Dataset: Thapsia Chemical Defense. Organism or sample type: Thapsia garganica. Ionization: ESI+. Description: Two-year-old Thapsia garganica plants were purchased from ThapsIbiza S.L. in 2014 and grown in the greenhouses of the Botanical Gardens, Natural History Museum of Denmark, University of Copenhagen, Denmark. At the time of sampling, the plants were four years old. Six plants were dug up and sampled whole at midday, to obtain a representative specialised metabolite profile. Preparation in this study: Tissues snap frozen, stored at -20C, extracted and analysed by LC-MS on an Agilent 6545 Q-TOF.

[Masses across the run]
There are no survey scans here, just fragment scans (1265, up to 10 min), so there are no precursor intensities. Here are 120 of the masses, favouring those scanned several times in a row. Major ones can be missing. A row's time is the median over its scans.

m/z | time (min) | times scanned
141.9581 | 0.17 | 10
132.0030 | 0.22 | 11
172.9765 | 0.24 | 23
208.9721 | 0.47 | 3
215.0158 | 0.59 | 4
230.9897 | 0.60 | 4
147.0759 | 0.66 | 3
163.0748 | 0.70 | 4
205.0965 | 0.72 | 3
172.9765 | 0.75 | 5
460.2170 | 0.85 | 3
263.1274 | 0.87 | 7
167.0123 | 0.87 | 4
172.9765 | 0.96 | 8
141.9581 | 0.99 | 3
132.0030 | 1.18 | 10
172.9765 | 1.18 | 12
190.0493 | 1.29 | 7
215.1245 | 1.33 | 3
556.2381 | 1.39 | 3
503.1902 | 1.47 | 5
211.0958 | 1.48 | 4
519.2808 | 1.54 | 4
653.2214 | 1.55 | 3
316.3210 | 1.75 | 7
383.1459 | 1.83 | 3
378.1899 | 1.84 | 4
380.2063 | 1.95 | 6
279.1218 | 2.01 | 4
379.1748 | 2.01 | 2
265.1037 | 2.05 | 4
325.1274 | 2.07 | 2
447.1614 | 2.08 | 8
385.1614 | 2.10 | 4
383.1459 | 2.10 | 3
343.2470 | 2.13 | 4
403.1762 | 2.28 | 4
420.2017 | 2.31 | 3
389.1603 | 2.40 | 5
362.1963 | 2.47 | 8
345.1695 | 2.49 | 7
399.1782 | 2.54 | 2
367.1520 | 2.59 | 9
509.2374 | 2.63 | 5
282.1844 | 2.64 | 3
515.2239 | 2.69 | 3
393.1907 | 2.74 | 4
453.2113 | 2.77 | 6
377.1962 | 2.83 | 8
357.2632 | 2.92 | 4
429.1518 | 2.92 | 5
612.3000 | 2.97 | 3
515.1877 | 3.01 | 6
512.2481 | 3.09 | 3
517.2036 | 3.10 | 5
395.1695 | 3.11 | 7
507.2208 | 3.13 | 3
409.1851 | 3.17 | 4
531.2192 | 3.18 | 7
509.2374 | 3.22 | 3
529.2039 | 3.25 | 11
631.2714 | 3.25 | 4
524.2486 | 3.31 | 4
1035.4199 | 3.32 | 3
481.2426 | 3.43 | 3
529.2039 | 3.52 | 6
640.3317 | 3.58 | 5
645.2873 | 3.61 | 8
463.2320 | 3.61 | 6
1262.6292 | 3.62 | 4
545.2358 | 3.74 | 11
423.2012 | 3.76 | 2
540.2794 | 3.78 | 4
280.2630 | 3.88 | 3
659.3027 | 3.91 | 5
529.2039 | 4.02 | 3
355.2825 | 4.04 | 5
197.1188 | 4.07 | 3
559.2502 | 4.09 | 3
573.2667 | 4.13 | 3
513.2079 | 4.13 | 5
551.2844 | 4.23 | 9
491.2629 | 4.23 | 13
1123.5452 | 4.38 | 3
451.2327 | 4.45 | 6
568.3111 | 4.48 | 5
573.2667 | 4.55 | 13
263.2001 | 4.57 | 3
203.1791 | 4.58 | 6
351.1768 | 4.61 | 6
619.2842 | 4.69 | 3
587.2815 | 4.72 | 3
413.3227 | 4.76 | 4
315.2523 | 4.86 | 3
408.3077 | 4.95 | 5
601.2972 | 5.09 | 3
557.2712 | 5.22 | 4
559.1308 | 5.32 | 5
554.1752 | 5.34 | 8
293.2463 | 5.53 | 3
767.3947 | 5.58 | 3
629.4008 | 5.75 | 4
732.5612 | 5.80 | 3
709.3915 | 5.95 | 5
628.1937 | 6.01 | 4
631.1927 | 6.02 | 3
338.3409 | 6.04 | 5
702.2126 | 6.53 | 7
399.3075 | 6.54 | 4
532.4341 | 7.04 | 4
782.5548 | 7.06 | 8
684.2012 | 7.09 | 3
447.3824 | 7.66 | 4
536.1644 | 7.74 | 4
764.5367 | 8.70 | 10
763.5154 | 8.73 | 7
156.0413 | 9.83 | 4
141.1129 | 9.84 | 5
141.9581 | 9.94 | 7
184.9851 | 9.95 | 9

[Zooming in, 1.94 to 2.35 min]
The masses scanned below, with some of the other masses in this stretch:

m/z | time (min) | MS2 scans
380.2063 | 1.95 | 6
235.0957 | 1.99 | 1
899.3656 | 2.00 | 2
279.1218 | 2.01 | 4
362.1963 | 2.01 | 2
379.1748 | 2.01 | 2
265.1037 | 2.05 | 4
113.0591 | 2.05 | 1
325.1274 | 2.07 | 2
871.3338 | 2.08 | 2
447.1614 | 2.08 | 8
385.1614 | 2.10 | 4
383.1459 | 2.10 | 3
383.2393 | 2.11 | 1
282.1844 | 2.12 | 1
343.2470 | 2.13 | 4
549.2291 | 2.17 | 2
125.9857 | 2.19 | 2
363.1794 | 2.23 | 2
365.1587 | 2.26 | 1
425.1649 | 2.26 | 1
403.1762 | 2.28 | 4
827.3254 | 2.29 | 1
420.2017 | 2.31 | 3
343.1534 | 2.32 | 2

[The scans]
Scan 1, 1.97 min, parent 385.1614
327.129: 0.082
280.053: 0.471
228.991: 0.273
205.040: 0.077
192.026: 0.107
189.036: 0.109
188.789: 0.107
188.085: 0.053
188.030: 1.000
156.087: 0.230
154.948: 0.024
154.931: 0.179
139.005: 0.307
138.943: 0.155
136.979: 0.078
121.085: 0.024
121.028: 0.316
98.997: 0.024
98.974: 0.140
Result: Best ion formula, uncertain: C20H26NaO6+. A better scan would help confirm this. Some main peaks are unassigned, so the spectrum may be mixed.

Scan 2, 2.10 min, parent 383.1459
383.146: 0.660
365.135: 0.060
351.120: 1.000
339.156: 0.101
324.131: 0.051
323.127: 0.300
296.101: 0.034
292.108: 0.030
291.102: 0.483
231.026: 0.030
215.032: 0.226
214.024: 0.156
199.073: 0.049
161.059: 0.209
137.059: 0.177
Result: Composition C22H23O6+; not identified further. (p = 0.99).
Peak formulas, by exact mass:
- 137.059 C8H9O2+
- 161.059 C10H9O2+
- 199.073 C13H11O2+
- 215.032 C12H7O4+
- 291.102 C19H15O3+ (loss of C3H8O3)
- 323.127 C20H19O4+ (loss of C2H4O2)
- 339.156 C21H23O4+ (loss of CO2)
- 351.120 C21H19O5+ (loss of CH4O)
- 365.135 C22H21O5+ (loss of H2O)
- 383.146 C22H23O6+ (precursor)

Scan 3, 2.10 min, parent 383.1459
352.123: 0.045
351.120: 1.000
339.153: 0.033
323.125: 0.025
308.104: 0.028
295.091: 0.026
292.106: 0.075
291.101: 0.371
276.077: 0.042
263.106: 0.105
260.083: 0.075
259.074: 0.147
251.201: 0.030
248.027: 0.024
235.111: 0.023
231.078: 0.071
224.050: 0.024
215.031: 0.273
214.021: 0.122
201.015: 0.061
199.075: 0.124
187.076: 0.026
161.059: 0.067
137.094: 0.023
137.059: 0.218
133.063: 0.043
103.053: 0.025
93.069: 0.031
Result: Best ion formula, uncertain: C20H24NaO6+. A better scan would help confirm this. (p = 0.78).
Peak formulas, by exact mass:
- 133.063 C7H10NaO+
- 137.059 C8H9O2+
- 161.059 C10H9O2+
- 199.075 C13H11O2+
- 201.015 C9H6NaO4+
- 215.031 C10H8NaO4+
- 259.074 C18H11O2+
- 263.106 C18H15O2+
- 291.101 C19H15O3+
- 351.120 C19H20NaO5+ (loss of CH4O)

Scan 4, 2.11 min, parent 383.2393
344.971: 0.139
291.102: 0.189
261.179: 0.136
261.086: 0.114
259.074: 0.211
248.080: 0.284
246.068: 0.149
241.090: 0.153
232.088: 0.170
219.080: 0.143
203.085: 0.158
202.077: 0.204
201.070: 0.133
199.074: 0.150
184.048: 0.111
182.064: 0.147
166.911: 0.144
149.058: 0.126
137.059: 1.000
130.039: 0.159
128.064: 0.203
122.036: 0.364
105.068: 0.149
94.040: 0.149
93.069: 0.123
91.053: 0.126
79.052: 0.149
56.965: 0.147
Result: Composition C19H36NaO6+; not identified further. Another ion of the same compound would help confirm this.

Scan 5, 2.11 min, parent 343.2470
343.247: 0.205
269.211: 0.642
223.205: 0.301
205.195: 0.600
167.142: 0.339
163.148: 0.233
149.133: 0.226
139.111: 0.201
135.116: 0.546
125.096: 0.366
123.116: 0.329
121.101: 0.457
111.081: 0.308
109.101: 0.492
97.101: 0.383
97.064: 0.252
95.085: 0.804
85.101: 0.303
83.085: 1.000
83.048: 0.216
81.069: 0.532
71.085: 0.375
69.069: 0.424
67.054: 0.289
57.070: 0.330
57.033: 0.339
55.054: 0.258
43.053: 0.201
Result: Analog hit: MG 16:1 | [M+H-H2O]+ | delta +31.9898 | +O2. That gives C19H35O5+. Suggests two more oxygens. Treat the relationship as a lead only.
Peak formulas, by exact mass:
- 55.054 C4H7+
- 57.033 C3H5O+
- 57.070 C4H9+
- 67.054 C5H7+
- 69.069 C5H9+
- 71.085 C5H11+
- 81.069 C6H9+
- 83.048 C5H7O+
- 83.085 C6H11+
- 85.101 C6H13+
- 95.085 C7H11+
- 97.064 C6H9O+
- 97.101 C7H13+
- 109.101 C8H13+
- 111.081 C7H11O+
- 121.101 C9H13+
- 123.116 C9H15+
- 125.096 C8H13O+
- 135.116 C10H15+
- 139.111 C9H15O+
- 149.133 C11H17+
- 163.148 C12H19+
- 167.142 C11H19O+
- 269.211 C16H29O3+ (loss of C3H6O2)
- 343.247 C19H35O5+ (precursor)

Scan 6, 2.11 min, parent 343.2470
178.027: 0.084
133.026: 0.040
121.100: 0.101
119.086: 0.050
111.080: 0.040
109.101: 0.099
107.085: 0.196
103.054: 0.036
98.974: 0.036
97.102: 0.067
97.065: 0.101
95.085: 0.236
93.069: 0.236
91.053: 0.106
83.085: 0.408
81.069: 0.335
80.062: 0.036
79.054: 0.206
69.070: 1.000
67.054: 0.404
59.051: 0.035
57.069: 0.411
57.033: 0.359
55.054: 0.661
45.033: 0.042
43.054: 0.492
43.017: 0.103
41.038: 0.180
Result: Likely formula C19H34O5 ([M+H]+, ion C19H35O5+). A better scan would help confirm this. (p = 0.83).
Peak formulas, by exact mass:
- 41.038 C3H5+
- 43.017 C2H3O+
- 43.054 C3H7+
- 45.033 C2H5O+
- 55.054 C4H7+
- 57.033 C3H5O+
- 57.069 C4H9+
- 67.054 C5H7+
- 69.070 C5H9+
- 79.054 C6H7+
- 81.069 C6H9+
- 83.085 C6H11+
- 91.053 C7H7+
- 93.069 C7H9+
- 95.085 C7H11+
- 97.065 C6H9O+
- 97.102 C7H13+
- 107.085 C8H11+
- 109.101 C8H13+
- 111.080 C7H11O+
- 119.086 C9H11+
- 121.100 C9H13+

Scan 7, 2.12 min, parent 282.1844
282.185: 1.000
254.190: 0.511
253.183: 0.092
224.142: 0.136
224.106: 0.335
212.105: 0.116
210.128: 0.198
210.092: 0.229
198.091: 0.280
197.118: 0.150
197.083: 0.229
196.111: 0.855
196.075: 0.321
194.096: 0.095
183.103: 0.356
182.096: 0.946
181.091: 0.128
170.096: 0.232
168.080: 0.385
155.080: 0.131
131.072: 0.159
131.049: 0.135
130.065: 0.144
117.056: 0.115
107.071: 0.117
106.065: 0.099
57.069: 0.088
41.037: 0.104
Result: Likely formula C19H23NO ([M+H]+, ion C19H24NO+). (p = 0.82).
Peak formulas, by exact mass:
- 57.069 C4H9+
- 106.065 C7H8N+
- 117.056 C8H7N+•
- 130.065 C9H8N+
- 131.049 C9H7O+
- 131.072 C9H9N+•
- 168.080 C12H10N+
- 170.096 C12H12N+
- 182.096 C13H12N+
- 183.103 C13H13N+•
- 194.096 C14H12N+ (loss of C5H12O)
- 196.075 C13H10NO+ (loss of C6H14)
- 196.111 C14H14N+ (loss of C5H10O)
- 197.083 C13H11NO+•
- 197.118 C14H15N+•
- 198.091 C13H12NO+ (loss of C6H12)
- 210.092 C14H12NO+ (loss of C5H12)
- 210.128 C15H16N+ (loss of C4H8O)
- 212.105 C14H14NO+ (loss of C5H10)
- 224.106 C15H14NO+ (loss of C4H10)
- 224.142 C16H18N+ (loss of C3H6O)
- 254.190 C18H24N+ (loss of CO)
- 282.185 C19H24NO+ (precursor)

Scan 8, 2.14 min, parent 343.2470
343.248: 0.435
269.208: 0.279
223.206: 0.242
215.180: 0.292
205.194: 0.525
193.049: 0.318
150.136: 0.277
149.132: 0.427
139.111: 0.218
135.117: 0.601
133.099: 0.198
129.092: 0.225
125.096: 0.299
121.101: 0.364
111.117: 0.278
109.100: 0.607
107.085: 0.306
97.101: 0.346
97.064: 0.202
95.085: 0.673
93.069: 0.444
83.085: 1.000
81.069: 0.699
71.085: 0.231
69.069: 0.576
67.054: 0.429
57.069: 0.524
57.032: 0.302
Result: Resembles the [M+H-H2O]+ spectrum of MG 16:1 (m/z 311.2581); the precursor differs by +O2. Ion formula C19H35O5+. Treat the relationship as a lead only.
Peak formulas, by exact mass:
- 57.032 C3H5O+
- 57.069 C4H9+
- 67.054 C5H7+
- 69.069 C5H9+
- 71.085 C5H11+
- 81.069 C6H9+
- 83.085 C6H11+
- 93.069 C7H9+
- 95.085 C7H11+
- 97.064 C6H9O+
- 97.101 C7H13+
- 107.085 C8H11+
- 109.100 C8H13+
- 111.117 C8H15+
- 121.101 C9H13+
- 125.096 C8H13O+
- 139.111 C9H15O+
- 149.132 C11H17+
- 269.208 C16H29O3+ (loss of C3H6O2)
- 343.248 C19H35O5+ (precursor)

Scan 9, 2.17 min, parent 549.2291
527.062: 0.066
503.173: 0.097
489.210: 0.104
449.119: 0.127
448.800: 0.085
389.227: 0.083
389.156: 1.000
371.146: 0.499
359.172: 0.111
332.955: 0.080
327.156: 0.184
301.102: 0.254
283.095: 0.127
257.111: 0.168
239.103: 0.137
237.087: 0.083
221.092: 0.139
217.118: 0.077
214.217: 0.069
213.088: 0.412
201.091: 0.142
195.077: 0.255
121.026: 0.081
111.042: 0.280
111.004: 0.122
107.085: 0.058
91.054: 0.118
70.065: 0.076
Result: Likely formula C26H38O11 ([M+Na]+, ion C26H38NaO11+). (p = 0.72).
Peak formulas, by exact mass:
- 91.054 C7H7+
- 107.085 C8H11+
- 111.004 C3H4NaO3+
- 111.042 C4H8NaO2+
- 121.026 C5H6NaO2+
- 195.077 C12H12NaO+
- 201.091 C13H13O2+
- 213.088 C12H14NaO2+
- 217.118 C12H18NaO2+
- 221.092 C14H14NaO+
- 237.087 C14H14NaO2+
- 239.103 C14H16NaO2+
- 283.095 C17H15O4+
- 371.146 C19H24NaO6+
- 389.227 C21H34NaO5+

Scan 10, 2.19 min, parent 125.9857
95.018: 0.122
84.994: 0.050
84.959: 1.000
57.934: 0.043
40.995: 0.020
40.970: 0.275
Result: Likely inorganic or metal-containing ion. (p = 0.80)

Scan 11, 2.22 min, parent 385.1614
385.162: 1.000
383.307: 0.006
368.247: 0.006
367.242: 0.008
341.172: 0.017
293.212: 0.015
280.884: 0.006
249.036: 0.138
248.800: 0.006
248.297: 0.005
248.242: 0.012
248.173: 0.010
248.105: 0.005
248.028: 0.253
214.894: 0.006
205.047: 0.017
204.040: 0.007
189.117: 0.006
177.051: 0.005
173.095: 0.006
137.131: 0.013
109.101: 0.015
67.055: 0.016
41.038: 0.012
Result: Likely formula C20H26O6 ([M+Na]+, ion C20H26NaO6+). (p = 0.93).
Peak formulas, by exact mass:
- 41.038 C3H5+
- 67.055 C5H7+
- 109.101 C8H13+
- 137.131 C10H17+
- 205.047 C9H10NaO4+
- 248.028 C10H9NaO6+•
- 249.036 C10H10NaO6+
- 341.172 C19H26NaO4+ (loss of CO2)
- 385.162 C20H26NaO6+ (precursor)

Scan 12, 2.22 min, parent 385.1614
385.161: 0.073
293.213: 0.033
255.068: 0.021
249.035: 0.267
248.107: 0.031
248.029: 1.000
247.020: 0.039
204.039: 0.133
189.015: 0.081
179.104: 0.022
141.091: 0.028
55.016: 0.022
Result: Likely formula C20H26O6 ([M+Na]+, ion C20H26NaO6+). (p = 0.96).
Peak formulas, by exact mass:
- 189.015 C8H6NaO4+
- 385.161 C20H26NaO6+ (precursor)

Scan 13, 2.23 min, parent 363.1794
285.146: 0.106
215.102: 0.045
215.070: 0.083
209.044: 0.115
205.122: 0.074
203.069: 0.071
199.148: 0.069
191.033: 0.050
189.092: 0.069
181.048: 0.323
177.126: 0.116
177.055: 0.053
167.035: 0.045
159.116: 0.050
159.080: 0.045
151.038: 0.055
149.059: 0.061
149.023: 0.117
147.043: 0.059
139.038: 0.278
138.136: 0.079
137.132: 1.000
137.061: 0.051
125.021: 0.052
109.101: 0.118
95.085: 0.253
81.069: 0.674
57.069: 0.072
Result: Likely formula C20H26O6 ([M+H]+, ion C20H27O6+). (p = 0.94).
Peak formulas, by exact mass:
- 57.069 C4H9+
- 81.069 C6H9+
- 95.085 C7H11+
- 109.101 C8H13+
- 137.132 C10H17+
- 139.038 C7H7O3+
- 147.043 C9H7O2+
- 149.023 C8H5O3+
- 149.059 C9H9O2+
- 151.038 C8H7O3+
- 159.080 C11H11O+
- 159.116 C12H15+
- 177.126 C12H17O+
- 181.048 C9H9O4+
- 189.092 C12H13O2+
- 191.033 C10H7O4+
- 199.148 C15H19+
- 203.069 C12H11O3+
- 205.122 C13H17O2+
- 209.044 C10H9O5+
- 215.070 C13H11O3+
- 285.146 C18H21O3+ (loss of C2H6O3)

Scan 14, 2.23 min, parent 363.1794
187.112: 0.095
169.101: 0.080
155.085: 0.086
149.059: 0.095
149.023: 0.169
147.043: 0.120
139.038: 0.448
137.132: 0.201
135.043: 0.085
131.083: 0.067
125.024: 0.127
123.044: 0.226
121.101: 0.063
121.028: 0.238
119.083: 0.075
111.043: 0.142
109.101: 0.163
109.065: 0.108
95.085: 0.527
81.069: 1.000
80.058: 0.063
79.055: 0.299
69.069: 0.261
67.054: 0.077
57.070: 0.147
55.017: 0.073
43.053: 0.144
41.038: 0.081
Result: Likely formula C20H26O6 ([M+H]+, ion C20H27O6+). (p = 0.91).
Peak formulas, by exact mass:
- 41.038 C3H5+
- 55.017 C3H3O+
- 57.070 C4H9+
- 67.054 C5H7+
- 69.069 C5H9+
- 79.055 C6H7+
- 81.069 C6H9+
- 95.085 C7H11+
- 109.065 C7H9O+
- 109.101 C8H13+
- 111.043 C6H7O2+
- 121.028 C7H5O2+
- 121.101 C9H13+
- 123.044 C7H7O2+
- 135.043 C8H7O2+
- 137.132 C10H17+
- 139.038 C7H7O3+
- 147.043 C9H7O2+
- 149.023 C8H5O3+
- 149.059 C9H9O2+
- 155.085 C12H11+
- 169.101 C13H13+
- 187.112 C13H15O+

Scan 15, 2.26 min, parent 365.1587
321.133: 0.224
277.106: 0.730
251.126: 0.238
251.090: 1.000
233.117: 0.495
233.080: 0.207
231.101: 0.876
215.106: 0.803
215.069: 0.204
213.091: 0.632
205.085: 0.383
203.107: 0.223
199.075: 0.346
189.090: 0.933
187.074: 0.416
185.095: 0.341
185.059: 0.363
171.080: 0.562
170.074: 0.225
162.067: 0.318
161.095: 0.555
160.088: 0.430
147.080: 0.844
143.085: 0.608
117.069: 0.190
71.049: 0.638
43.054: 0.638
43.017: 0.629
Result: Likely formula C19H24O7 ([M+H]+, ion C19H25O7+). (p = 0.84).
Peak formulas, by exact mass:
- 43.017 C2H3O+
- 43.054 C3H7+
- 71.049 C4H7O+
- 117.069 C9H9+
- 143.085 C11H11+
- 147.080 C10H11O+
- 160.088 C11H12O+•
- 161.095 C11H13O+
- 162.067 C10H10O2+•
- 171.080 C12H11O+
- 185.059 C12H9O2+
- 185.095 C13H13O+
- 187.074 C12H11O2+
- 189.090 C12H13O2+
- 199.075 C13H11O2+
- 203.107 C13H15O2+
- 205.085 C12H13O3+
- 213.091 C14H13O2+
- 215.069 C13H11O3+
- 215.106 C14H15O2+
- 231.101 C14H15O3+
- 233.080 C13H13O4+
- 233.117 C14H17O3+
- 251.090 C13H15O5+
- 251.126 C14H19O4+
- 277.106 C15H17O5+ (loss of C4H8O2)
- 321.133 C17H21O6+ (loss of C2H4O)

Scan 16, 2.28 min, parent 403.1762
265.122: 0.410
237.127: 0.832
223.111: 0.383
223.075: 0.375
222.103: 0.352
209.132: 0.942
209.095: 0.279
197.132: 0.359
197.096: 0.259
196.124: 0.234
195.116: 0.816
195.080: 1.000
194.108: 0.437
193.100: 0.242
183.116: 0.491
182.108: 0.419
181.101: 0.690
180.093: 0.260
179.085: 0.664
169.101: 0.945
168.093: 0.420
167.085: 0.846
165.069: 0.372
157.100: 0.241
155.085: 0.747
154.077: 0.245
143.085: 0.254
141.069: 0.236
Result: Best ion formula, uncertain: C22H27O7+. Another ion of the same compound would help confirm this. (p = 0.88).
Peak formulas, by exact mass:
- 141.069 C11H9+
- 143.085 C11H11+
- 154.077 C12H10+•
- 155.085 C12H11+
- 157.100 C12H13+
- 165.069 C13H9+
- 167.085 C13H11+
- 168.093 C13H12+•
- 169.101 C13H13+
- 179.085 C14H11+
- 180.093 C14H12+•
- 181.101 C14H13+
- 182.108 C14H14+•
- 183.116 C14H15+
- 193.100 C15H13+
- 194.108 C15H14+•
- 195.080 C14H11O+
- 195.116 C15H15+
- 196.124 C15H16+•
- 197.096 C14H13O+
- 197.132 C15H17+
- 209.095 C15H13O+
- 209.132 C16H17+
- 222.103 C16H14O+•
- 223.075 C15H11O2+
- 223.111 C16H15O+
- 237.127 C17H17O+
- 265.122 C18H17O2+

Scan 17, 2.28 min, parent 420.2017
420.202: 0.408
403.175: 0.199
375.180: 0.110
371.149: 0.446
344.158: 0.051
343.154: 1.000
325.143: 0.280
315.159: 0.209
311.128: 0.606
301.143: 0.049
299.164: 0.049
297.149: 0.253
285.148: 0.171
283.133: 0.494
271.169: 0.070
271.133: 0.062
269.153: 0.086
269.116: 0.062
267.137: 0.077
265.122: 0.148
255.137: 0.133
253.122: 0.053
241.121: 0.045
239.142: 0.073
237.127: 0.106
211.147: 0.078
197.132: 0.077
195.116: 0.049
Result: Likely formula C22H26O7 ([M+NH4]+, ion C22H30NO7+). (p = 0.95).
Peak formulas, by exact mass:
- 195.116 C15H15+
- 197.132 C15H17+
- 211.147 C16H19+
- 237.127 C17H17O+
- 239.142 C17H19O+
- 241.121 C16H17O2+
- 253.122 C17H17O2+
- 255.137 C17H19O2+
- 267.137 C18H19O2+
- 269.116 C17H17O3+
- 269.153 C18H21O2+
- 271.133 C17H19O3+
- 271.169 C18H23O2+
- 283.133 C18H19O3+
- 285.148 C18H21O3+
- 297.149 C19H21O3+
- 299.164 C19H23O3+
- 301.143 C18H21O4+
- 311.128 C19H19O4+
- 315.159 C19H23O4+
- 325.143 C20H21O4+
- 343.154 C20H23O5+ (loss of C2H7NO2)
- 371.149 C21H23O6+
- 375.180 C21H27O6+ (loss of CH3NO)
- 403.175 C22H27O7+ (loss of NH3)
- 420.202 C22H30NO7+ (precursor)
Ranked candidates for C22H26O7 [M+NH4]+:
- C=C1CC23CC1CCC2C12OC(=O)C(C)(C4OC4C1OC(C)=O)C2C3C(=O)OC: 0.07
- C=CC1(C)CCC2C(C)(COC(C)=O)C3C=C4C=C(OC)OC(=O)C1C42OC3=O: 0.07
- something else: 0.86

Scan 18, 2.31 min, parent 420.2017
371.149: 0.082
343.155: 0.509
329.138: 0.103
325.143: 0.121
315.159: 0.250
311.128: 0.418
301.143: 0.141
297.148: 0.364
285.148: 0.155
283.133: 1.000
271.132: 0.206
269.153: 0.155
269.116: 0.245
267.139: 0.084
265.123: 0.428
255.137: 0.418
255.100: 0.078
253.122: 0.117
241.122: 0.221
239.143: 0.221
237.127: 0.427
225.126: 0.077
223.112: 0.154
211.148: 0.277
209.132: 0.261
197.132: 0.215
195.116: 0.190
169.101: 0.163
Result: Likely formula C22H26O7 ([M+NH4]+, ion C22H30NO7+). (p = 0.96).
Peak formulas, by exact mass:
- 169.101 C13H13+
- 195.116 C15H15+
- 197.132 C15H17+
- 209.132 C16H17+
- 211.148 C16H19+
- 223.112 C16H15O+
- 225.126 C16H17O+
- 237.127 C17H17O+
- 239.143 C17H19O+
- 241.122 C16H17O2+
- 253.122 C17H17O2+
- 255.100 C16H15O3+
- 255.137 C17H19O2+
- 269.116 C17H17O3+
- 269.153 C18H21O2+
- 271.132 C17H19O3+
- 283.133 C18H19O3+
- 285.148 C18H21O3+
- 297.148 C19H21O3+
- 301.143 C18H21O4+
- 311.128 C19H19O4+
- 315.159 C19H23O4+
- 325.143 C20H21O4+
- 329.138 C19H21O5+ (loss of C3H9NO2)
- 343.155 C20H23O5+ (loss of C2H7NO2)
- 371.149 C21H23O6+
Ranked candidates for C22H26O7 [M+NH4]+:
- C=C1CC23CC1CCC2C12OC(=O)C(C)(C4OC4C1OC(C)=O)C2C3C(=O)OC: 0.08
- C=CC1(C)CCC2C(C)(COC(C)=O)C3C=C4C=C(OC)OC(=O)C1C42OC3=O: 0.07
- something else: 0.85

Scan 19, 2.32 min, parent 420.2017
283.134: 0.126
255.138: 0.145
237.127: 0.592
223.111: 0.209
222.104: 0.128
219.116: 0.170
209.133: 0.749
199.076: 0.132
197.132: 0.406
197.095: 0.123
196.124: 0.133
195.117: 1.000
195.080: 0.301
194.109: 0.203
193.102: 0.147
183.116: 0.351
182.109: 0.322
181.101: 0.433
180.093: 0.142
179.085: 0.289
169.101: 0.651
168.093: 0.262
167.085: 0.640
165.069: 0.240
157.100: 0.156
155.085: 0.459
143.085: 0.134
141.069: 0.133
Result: Likely formula C22H26O7 ([M+NH4]+, ion C22H30NO7+). (p = 0.93).
Peak formulas, by exact mass:
- 141.069 C11H9+
- 143.085 C11H11+
- 155.085 C12H11+
- 157.100 C12H13+
- 165.069 C13H9+
- 167.085 C13H11+
- 168.093 C13H12+•
- 169.101 C13H13+
- 179.085 C14H11+
- 180.093 C14H12+•
- 181.101 C14H13+
- 182.109 C14H14+•
- 183.116 C14H15+
- 194.109 C15H14+•
- 195.080 C14H11O+
- 195.117 C15H15+
- 196.124 C15H16+•
- 197.095 C14H13O+
- 197.132 C15H17+
- 199.076 C13H11O2+
- 209.133 C16H17+
- 219.116 C17H15+
- 222.104 C16H14O+•
- 223.111 C16H15O+
- 237.127 C17H17O+
- 255.138 C17H19O2+
- 283.134 C21H17N+•
Ranked candidates for C22H26O7 [M+NH4]+:
- C=C1CC23CC1CCC2C12OC(=O)C(C)(C4OC4C1OC(C)=O)C2C3C(=O)OC: 0.06
- C=C1CC23CC1(OC(C)=O)CCC2C12CCC(=O)C(C)(C(=O)O1)C2C3C(=O)OC: 0.06
- something else: 0.88

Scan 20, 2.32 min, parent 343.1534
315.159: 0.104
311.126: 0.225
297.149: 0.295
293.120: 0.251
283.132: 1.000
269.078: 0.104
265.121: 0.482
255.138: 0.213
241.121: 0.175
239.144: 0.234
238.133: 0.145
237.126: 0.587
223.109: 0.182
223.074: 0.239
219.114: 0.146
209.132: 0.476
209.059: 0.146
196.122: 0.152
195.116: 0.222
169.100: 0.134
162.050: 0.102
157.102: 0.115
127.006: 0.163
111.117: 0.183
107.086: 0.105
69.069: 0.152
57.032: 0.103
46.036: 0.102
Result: Composition C20H23O5+; not identified further. May be an in-source fragment. (p = 1.00).
Peak formulas, by exact mass:
- 57.032 C3H5O+
- 69.069 C5H9+
- 111.117 C8H15+
- 157.102 C12H13+
- 169.100 C13H13+
- 195.116 C15H15+
- 196.122 C15H16+•
- 209.059 C14H9O2+
- 209.132 C16H17+
- 223.074 C15H11O2+
- 223.109 C16H15O+
- 237.126 C17H17O+
- 238.133 C17H18O+•
- 241.121 C16H17O2+
- 255.138 C17H19O2+ (loss of C3H4O3)
- 265.121 C18H17O2+ (loss of C2H6O3)
- 269.078 C16H13O4+ (loss of C4H10O)
- 283.132 C18H19O3+ (loss of C2H4O2)
- 297.149 C19H21O3+ (loss of CH2O2)
- 311.126 C19H19O4+ (loss of CH4O)
- 315.159 C19H23O4+ (loss of CO)

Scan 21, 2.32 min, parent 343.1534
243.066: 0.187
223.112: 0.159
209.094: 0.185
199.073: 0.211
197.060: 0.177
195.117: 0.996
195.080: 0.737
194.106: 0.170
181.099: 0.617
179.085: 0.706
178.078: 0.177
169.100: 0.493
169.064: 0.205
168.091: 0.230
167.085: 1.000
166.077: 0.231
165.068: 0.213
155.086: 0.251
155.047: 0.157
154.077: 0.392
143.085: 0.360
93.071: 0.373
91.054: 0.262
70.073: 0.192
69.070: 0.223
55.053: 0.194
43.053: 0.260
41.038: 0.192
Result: Composition C20H23O5+; not identified further. May be an in-source fragment. (p = 0.95).
Peak formulas, by exact mass:
- 41.038 C3H5+
- 43.053 C3H7+
- 55.053 C4H7+
- 69.070 C5H9+
- 91.054 C7H7+
- 93.071 C7H9+
- 143.085 C11H11+
- 154.077 C12H10+•
- 155.086 C12H11+
- 166.077 C13H10+•
- 167.085 C13H11+
- 169.064 C12H9O+
- 169.100 C13H13+
- 178.078 C14H10+•
- 179.085 C14H11+
- 181.099 C14H13+
- 195.080 C14H11O+
- 197.060 C13H9O2+
- 209.094 C15H13O+
- 223.112 C16H15O+
- 243.066 C14H11O4+

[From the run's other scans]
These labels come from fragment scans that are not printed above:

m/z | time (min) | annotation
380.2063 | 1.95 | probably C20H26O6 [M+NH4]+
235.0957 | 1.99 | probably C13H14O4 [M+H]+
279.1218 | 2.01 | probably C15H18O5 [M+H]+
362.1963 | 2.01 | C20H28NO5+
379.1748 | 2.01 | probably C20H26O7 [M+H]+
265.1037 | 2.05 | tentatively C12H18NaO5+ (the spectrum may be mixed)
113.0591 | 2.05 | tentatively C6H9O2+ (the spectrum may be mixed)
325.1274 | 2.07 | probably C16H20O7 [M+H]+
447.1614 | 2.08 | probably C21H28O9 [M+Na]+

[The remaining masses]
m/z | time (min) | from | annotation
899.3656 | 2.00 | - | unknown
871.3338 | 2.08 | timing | probably [2M+Na]+ of the molecule that gives 447.1614 (C21H28O9)
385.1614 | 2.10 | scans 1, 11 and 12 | probably C20H26O6 [M+Na]+
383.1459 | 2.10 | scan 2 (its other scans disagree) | C22H23O6+
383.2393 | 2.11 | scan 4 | probably C19H36NaO6+
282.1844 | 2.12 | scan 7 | probably C19H23NO [M+H]+
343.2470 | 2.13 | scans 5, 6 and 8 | probably C19H34O5 [M+H]+
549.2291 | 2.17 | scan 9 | probably C26H38O11 [M+Na]+
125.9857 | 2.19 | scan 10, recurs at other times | probably an inorganic or metal-containing ion (perhaps background, or a peak's tail)
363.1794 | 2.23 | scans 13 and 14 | probably C20H26O6 [M+H]+
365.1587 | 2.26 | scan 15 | probably C19H24O7 [M+H]+
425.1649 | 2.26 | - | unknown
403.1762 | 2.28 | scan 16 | tentatively C22H27O7+
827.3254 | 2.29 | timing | probably [2M+Na]+ of the molecule that gives 420.2017 (C22H26O7)
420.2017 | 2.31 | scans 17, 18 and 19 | probably C22H26O7 [M+NH4]+
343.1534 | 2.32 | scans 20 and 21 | C20H23O5+

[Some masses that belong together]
- At 2.08 min, 2 masses probably come from one molecule, C21H28O9: 447.1614 [M+Na]+ and 871.3338 [2M+Na]+.
- At 2.31 min, 2 masses probably come from one molecule, C22H26O7: 420.2017 [M+NH4]+ and 827.3254 [2M+Na]+.